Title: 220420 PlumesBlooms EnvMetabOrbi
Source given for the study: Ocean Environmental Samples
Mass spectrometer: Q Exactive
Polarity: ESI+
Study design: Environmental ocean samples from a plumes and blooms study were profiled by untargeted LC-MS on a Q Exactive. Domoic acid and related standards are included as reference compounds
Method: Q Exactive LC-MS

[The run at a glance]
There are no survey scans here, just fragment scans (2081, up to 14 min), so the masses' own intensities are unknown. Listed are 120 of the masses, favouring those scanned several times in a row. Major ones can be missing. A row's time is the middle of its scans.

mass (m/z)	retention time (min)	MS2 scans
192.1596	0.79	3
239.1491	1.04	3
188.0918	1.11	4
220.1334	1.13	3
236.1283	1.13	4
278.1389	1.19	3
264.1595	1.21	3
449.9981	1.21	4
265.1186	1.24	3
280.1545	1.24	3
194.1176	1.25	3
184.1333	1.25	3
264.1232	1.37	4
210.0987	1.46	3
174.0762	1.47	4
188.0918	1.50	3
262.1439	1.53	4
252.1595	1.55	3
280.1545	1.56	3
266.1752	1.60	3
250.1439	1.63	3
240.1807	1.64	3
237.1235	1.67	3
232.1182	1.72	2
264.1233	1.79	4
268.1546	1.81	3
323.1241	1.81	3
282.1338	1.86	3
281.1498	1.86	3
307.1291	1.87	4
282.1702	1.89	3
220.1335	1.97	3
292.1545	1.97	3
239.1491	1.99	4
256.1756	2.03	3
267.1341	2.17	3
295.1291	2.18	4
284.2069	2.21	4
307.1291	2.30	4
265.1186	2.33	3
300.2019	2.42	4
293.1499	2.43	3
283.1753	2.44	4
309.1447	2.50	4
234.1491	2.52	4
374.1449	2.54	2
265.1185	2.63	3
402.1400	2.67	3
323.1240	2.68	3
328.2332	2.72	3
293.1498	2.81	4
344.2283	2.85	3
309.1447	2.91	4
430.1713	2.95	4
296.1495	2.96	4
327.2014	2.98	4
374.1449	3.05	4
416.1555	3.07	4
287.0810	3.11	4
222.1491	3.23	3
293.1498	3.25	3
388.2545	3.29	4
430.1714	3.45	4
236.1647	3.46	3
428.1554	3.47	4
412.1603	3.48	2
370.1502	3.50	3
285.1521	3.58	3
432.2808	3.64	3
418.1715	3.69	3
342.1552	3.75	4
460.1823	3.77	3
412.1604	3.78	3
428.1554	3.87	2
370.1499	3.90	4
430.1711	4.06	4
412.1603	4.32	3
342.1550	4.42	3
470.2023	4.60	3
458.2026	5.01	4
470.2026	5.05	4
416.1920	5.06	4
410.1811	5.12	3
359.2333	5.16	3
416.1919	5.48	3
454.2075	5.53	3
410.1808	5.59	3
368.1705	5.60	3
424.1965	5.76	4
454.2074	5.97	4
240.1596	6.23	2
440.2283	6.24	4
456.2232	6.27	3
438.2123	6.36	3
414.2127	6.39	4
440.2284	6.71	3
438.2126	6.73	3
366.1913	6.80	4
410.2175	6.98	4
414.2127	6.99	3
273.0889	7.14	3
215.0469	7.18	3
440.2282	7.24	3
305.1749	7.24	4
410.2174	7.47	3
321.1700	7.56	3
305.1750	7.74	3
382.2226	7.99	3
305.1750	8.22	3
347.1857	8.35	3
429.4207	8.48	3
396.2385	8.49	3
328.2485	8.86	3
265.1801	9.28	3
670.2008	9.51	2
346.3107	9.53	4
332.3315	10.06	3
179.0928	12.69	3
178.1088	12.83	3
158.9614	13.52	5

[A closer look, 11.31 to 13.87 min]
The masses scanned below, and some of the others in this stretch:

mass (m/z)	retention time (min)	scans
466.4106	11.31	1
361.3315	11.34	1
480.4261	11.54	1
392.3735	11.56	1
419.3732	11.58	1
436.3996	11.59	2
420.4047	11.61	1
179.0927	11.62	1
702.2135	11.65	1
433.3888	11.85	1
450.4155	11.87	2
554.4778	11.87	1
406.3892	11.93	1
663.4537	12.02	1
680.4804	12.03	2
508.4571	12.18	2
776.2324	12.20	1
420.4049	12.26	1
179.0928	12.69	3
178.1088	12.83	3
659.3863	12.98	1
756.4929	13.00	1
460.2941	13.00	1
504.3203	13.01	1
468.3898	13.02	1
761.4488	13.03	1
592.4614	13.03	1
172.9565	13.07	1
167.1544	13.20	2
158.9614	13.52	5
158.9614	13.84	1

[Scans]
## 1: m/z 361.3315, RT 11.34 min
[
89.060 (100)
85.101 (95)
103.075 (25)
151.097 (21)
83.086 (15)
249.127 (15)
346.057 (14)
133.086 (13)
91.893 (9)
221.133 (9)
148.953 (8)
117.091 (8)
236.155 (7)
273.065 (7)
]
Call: Likely 2-[2-(2-pentadecoxyethoxy)ethoxy]ethanol, CCCCCCCCCCCCCCCOCCOCCOCCO or a close isomer (C21H44O4, [M+H]+). Class: Organooxygen compounds.
Peak assignments: 83.086: C6H11+; 85.101: C6H13+; 103.075: C5H11O2+; 117.091: C6H13O2+; 151.097: C6H15O4+

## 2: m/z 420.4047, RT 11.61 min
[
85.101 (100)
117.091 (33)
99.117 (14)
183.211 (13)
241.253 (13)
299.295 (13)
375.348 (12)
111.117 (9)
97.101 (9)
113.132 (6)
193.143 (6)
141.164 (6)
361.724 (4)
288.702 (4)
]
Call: C24H54NO4+; most likely C24H50O4 as [M+NH4]+. No structure assigned.
Peak assignments: 85.101: C6H13+; 97.101: C7H13+; 99.117: C7H15+; 111.117: C8H15+; 113.132: C8H17+; 117.091: C6H13O2+; 141.164: C10H21+; 183.211: C13H27+; 193.143: C9H21O4+; 375.348: C22H47O4+ (C2H7N lost)
Ranked candidates for C24H50O4 [M+NH4]+: CCCCCCCCCCCCCOCC(C)OCC(C)OCC(C)OCC (in silico), p=0.14; CCCCCCCCCCCCCCCOCC(C)OCC(C)OCC(C)O (in silico), p=0.03; other, p=0.83

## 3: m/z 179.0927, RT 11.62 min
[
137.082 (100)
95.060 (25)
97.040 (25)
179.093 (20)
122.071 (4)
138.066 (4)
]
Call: C8H11N4O+; most likely C8H10N4O as [M+H]+. No structure assigned.
Peak assignments: 95.060: C5H7N2+ (C3H4N2O lost); 97.040: C4H5N2O+ (C4H6N2 lost); 122.071: C6H8N3+ (C2H3NO lost); 137.082: C6H9N4+ (C2H2O lost); 138.066: C6H8N3O+ (C2H3N lost); 179.093: C8H11N4O+ (precursor)

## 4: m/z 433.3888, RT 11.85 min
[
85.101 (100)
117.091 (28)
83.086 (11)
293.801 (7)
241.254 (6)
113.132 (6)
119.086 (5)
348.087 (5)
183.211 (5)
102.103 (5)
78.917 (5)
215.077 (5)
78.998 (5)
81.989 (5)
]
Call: C25H53O5+; most likely C25H52O5 as [M+H]+. No structure assigned. This scan alone may not settle the call.
Peak assignments: 83.086: C6H11+; 85.101: C6H13+; 113.132: C8H17+; 117.091: C6H13O2+; 119.086: C9H11+; 183.211: C13H27+
Ranked candidates for C25H52O5 [M+H]+: CCCCCCCCCCCCCOCC(C)OCC(C)OCC(C)OCC(C)O (in silico), p=0.15; other, p=0.85

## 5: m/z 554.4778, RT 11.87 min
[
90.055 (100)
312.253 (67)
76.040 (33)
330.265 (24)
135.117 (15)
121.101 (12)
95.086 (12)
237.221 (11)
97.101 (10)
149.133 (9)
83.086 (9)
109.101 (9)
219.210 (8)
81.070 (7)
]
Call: C33H64NO5+; most likely C33H63NO5 as [M+H]+. No structure assigned. Class: Carboxylic acids and derivatives.
Peak assignments: 76.040: C2H6NO2+; 81.070: C6H9+; 83.086: C6H11+; 90.055: C3H8NO2+; 95.086: C7H11+; 97.101: C7H13+; 109.101: C8H13+; 121.101: C9H13+; 135.117: C10H15+; 149.133: C11H17+; 219.210: C16H27+; 237.221: C16H29O+; 312.253: C18H34NO3+; 330.265: C18H36NO4+
Ranked candidates for C33H63NO5 [M+H]+: Topostin B-553, CCCCCCCCCCCCCC(CC(=O)NCC(=O)O)OC(=O)CCCCCCCCCCCC(C)C, p=0.10; CC(C)CCCCCCCCCCCC(=O)OC(CCCCCCCCCCC(C)C)CC(=O)NCC(=O)O, p=0.05; other, p=0.85

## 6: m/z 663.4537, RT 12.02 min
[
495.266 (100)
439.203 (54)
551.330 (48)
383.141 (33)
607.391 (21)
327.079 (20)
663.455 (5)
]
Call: [M+H]+ of Tris(2,4-di-tert-butylphenyl)phosphate (C42H63O4P); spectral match. CC(C)(C)c1ccc(OP(=O)(Oc2ccc(C(C)(C)C)cc2C(C)(C)C)Oc2ccc(C(C)(C)C)cc2C(C)(C)C)c(C(C)(C)C)c1.
Peak assignments: 383.141: C22H24O4P+; 439.203: C26H32O4P+; 495.266: C30H40O4P+ (C12H24 lost); 551.330: C34H48O4P+ (C8H16 lost); 607.391: C38H56O4P+ (C4H8 lost); 663.455: C42H64O4P+ (precursor)

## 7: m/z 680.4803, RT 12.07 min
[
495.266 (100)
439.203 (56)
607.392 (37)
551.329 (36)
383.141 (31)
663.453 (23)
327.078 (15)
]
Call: Comes out with scan 6, and the two masses fit one molecule, C42H63O4P, as [M+H]+ there and [M+NH4]+ here. Likely Tris(2,4-di-tert-butylphenyl)phosphate, CC(C)(C)c1ccc(OP(=O)(Oc2ccc(C(C)(C)C)cc2C(C)(C)C)Oc2ccc(C(C)(C)C)cc2C(C)(C)C)c(C(C)(C)C)c1 (C42H63O4P, [M+NH4]+).
Peak assignments: 327.078: C18H16O4P+; 383.141: C22H24O4P+; 439.203: C26H32O4P+; 495.266: C30H40O4P+ (C12H27N lost); 551.329: C34H48O4P+ (C8H19N lost); 607.392: C38H56O4P+ (C4H11N lost); 663.453: C42H64O4P+ (NH3 lost)
Ranked candidates for C42H63O4P [M+NH4]+: Tris(2,4-di-tert-butylphenyl)phosphate, CC(C)(C)c1ccc(OP(=O)(Oc2ccc(C(C)(C)C)cc2C(C)(C)C)Oc2ccc(C(C)(C)C)cc2C(C)(C)C)c(C(C)(C)C)c1, p=0.84; other, p=0.16

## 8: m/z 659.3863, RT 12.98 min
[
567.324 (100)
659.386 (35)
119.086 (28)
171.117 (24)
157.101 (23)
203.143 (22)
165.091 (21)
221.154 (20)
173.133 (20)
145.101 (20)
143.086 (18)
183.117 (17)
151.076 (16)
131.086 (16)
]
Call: Formula candidates: C41H56O5P+, score 0.27; C31H55N4O11+, score 0.14. Low-mass fragments fit 173.133 C13H17+, 171.117 C13H15+, 165.091 C10H13O2+, 157.101 C12H13+, 151.076 C9H11O2+, 145.101 C11H13+, 143.086 C11H11+, 131.086 C10H11+, 119.086 C9H11+.

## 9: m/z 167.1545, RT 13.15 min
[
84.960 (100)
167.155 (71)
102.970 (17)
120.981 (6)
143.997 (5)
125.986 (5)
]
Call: Best ion formula, uncertain: C10H19N2+. The call may need more than this one scan. Some main peaks are unassigned, so the spectrum may be mixed.

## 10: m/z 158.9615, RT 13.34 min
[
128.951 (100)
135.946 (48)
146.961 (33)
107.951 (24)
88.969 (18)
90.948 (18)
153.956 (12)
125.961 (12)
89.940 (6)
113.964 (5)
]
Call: Likely salt cluster ion.

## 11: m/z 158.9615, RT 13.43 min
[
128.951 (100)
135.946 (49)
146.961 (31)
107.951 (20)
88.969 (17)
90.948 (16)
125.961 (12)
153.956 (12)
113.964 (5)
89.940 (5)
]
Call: Likely salt cluster ion.

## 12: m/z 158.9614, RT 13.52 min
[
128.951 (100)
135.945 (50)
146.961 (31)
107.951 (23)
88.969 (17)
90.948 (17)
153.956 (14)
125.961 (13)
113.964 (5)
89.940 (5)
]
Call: Likely salt cluster ion.

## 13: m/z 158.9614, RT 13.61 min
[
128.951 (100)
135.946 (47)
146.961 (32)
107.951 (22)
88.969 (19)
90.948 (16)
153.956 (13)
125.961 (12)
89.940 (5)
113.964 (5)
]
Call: Likely salt cluster ion.

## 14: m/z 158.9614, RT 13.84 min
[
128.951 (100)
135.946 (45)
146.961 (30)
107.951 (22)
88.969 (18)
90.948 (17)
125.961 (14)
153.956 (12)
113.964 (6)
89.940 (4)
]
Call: Likely salt cluster ion.

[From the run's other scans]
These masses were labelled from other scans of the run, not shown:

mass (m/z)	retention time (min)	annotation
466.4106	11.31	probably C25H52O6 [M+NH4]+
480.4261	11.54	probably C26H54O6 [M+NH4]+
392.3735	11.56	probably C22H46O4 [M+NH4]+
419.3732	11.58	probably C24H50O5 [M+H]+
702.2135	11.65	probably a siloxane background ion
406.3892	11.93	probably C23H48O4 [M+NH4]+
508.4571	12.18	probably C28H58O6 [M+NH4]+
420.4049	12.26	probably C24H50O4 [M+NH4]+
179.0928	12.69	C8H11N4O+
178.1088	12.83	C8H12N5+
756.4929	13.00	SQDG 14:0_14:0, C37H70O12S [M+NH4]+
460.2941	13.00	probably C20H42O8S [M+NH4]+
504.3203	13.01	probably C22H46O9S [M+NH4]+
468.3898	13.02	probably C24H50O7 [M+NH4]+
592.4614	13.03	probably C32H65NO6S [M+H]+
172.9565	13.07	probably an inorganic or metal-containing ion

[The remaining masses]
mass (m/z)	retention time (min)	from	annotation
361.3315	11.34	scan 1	likely 2-[2-(2-pentadecoxyethoxy)ethoxy]ethanol or an isomer, C21H44O4 [M+H]+, usually a lab contaminant
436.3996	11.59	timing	probably [M+NH4]+ of the molecule that gives 419.3732 (C24H50O5)
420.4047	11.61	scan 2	probably C24H50O4 [M+NH4]+
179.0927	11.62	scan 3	probably C8H10N4O [M+H]+
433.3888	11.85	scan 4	probably C25H52O5 [M+H]+
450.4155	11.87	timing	probably [M+NH4]+ of the molecule that gives 433.3888 (C25H52O5)
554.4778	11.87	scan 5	probably C33H63NO5 [M+H]+
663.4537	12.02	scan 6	putatively Tris(2,4-di-tert-butylphenyl)phosphate, C42H63O4P [M+H]+, usually a lab contaminant
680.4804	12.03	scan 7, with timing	probably [M+NH4]+ of the molecule that gives 663.4537 (putatively Tris(2,4-di-tert-butylphenyl)phosphate), usually a lab contaminant
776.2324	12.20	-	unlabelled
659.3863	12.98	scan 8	unlabelled
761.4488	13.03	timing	probably [M+Na]+ of the molecule that gives 756.4929 (SQDG 14:0_14:0)
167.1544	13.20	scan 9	tentatively C10H19N2+ (the spectrum may be mixed)
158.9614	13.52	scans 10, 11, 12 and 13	probably a salt cluster ion
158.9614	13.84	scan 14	probably a salt cluster ion

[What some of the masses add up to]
- At 11.58 min, 2 masses probably come from one molecule, C24H50O5: 419.3732 [M+H]+ and 436.3996 [M+NH4]+.
- At 11.85 min, 2 masses probably come from one molecule, C25H52O5: 433.3888 [M+H]+ and 450.4155 [M+NH4]+.
- At 12.02 min, 2 masses probably come from one molecule, putatively Tris(2,4-di-tert-butylphenyl)phosphate (C42H63O4P), usually a lab contaminant: 663.4537 [M+H]+ and 680.4804 [M+NH4]+.
- At 13.00 min, 2 masses probably come from one molecule, SQDG 14:0_14:0 (C37H70O12S): 756.4929 [M+NH4]+ and 761.4488 [M+Na]+.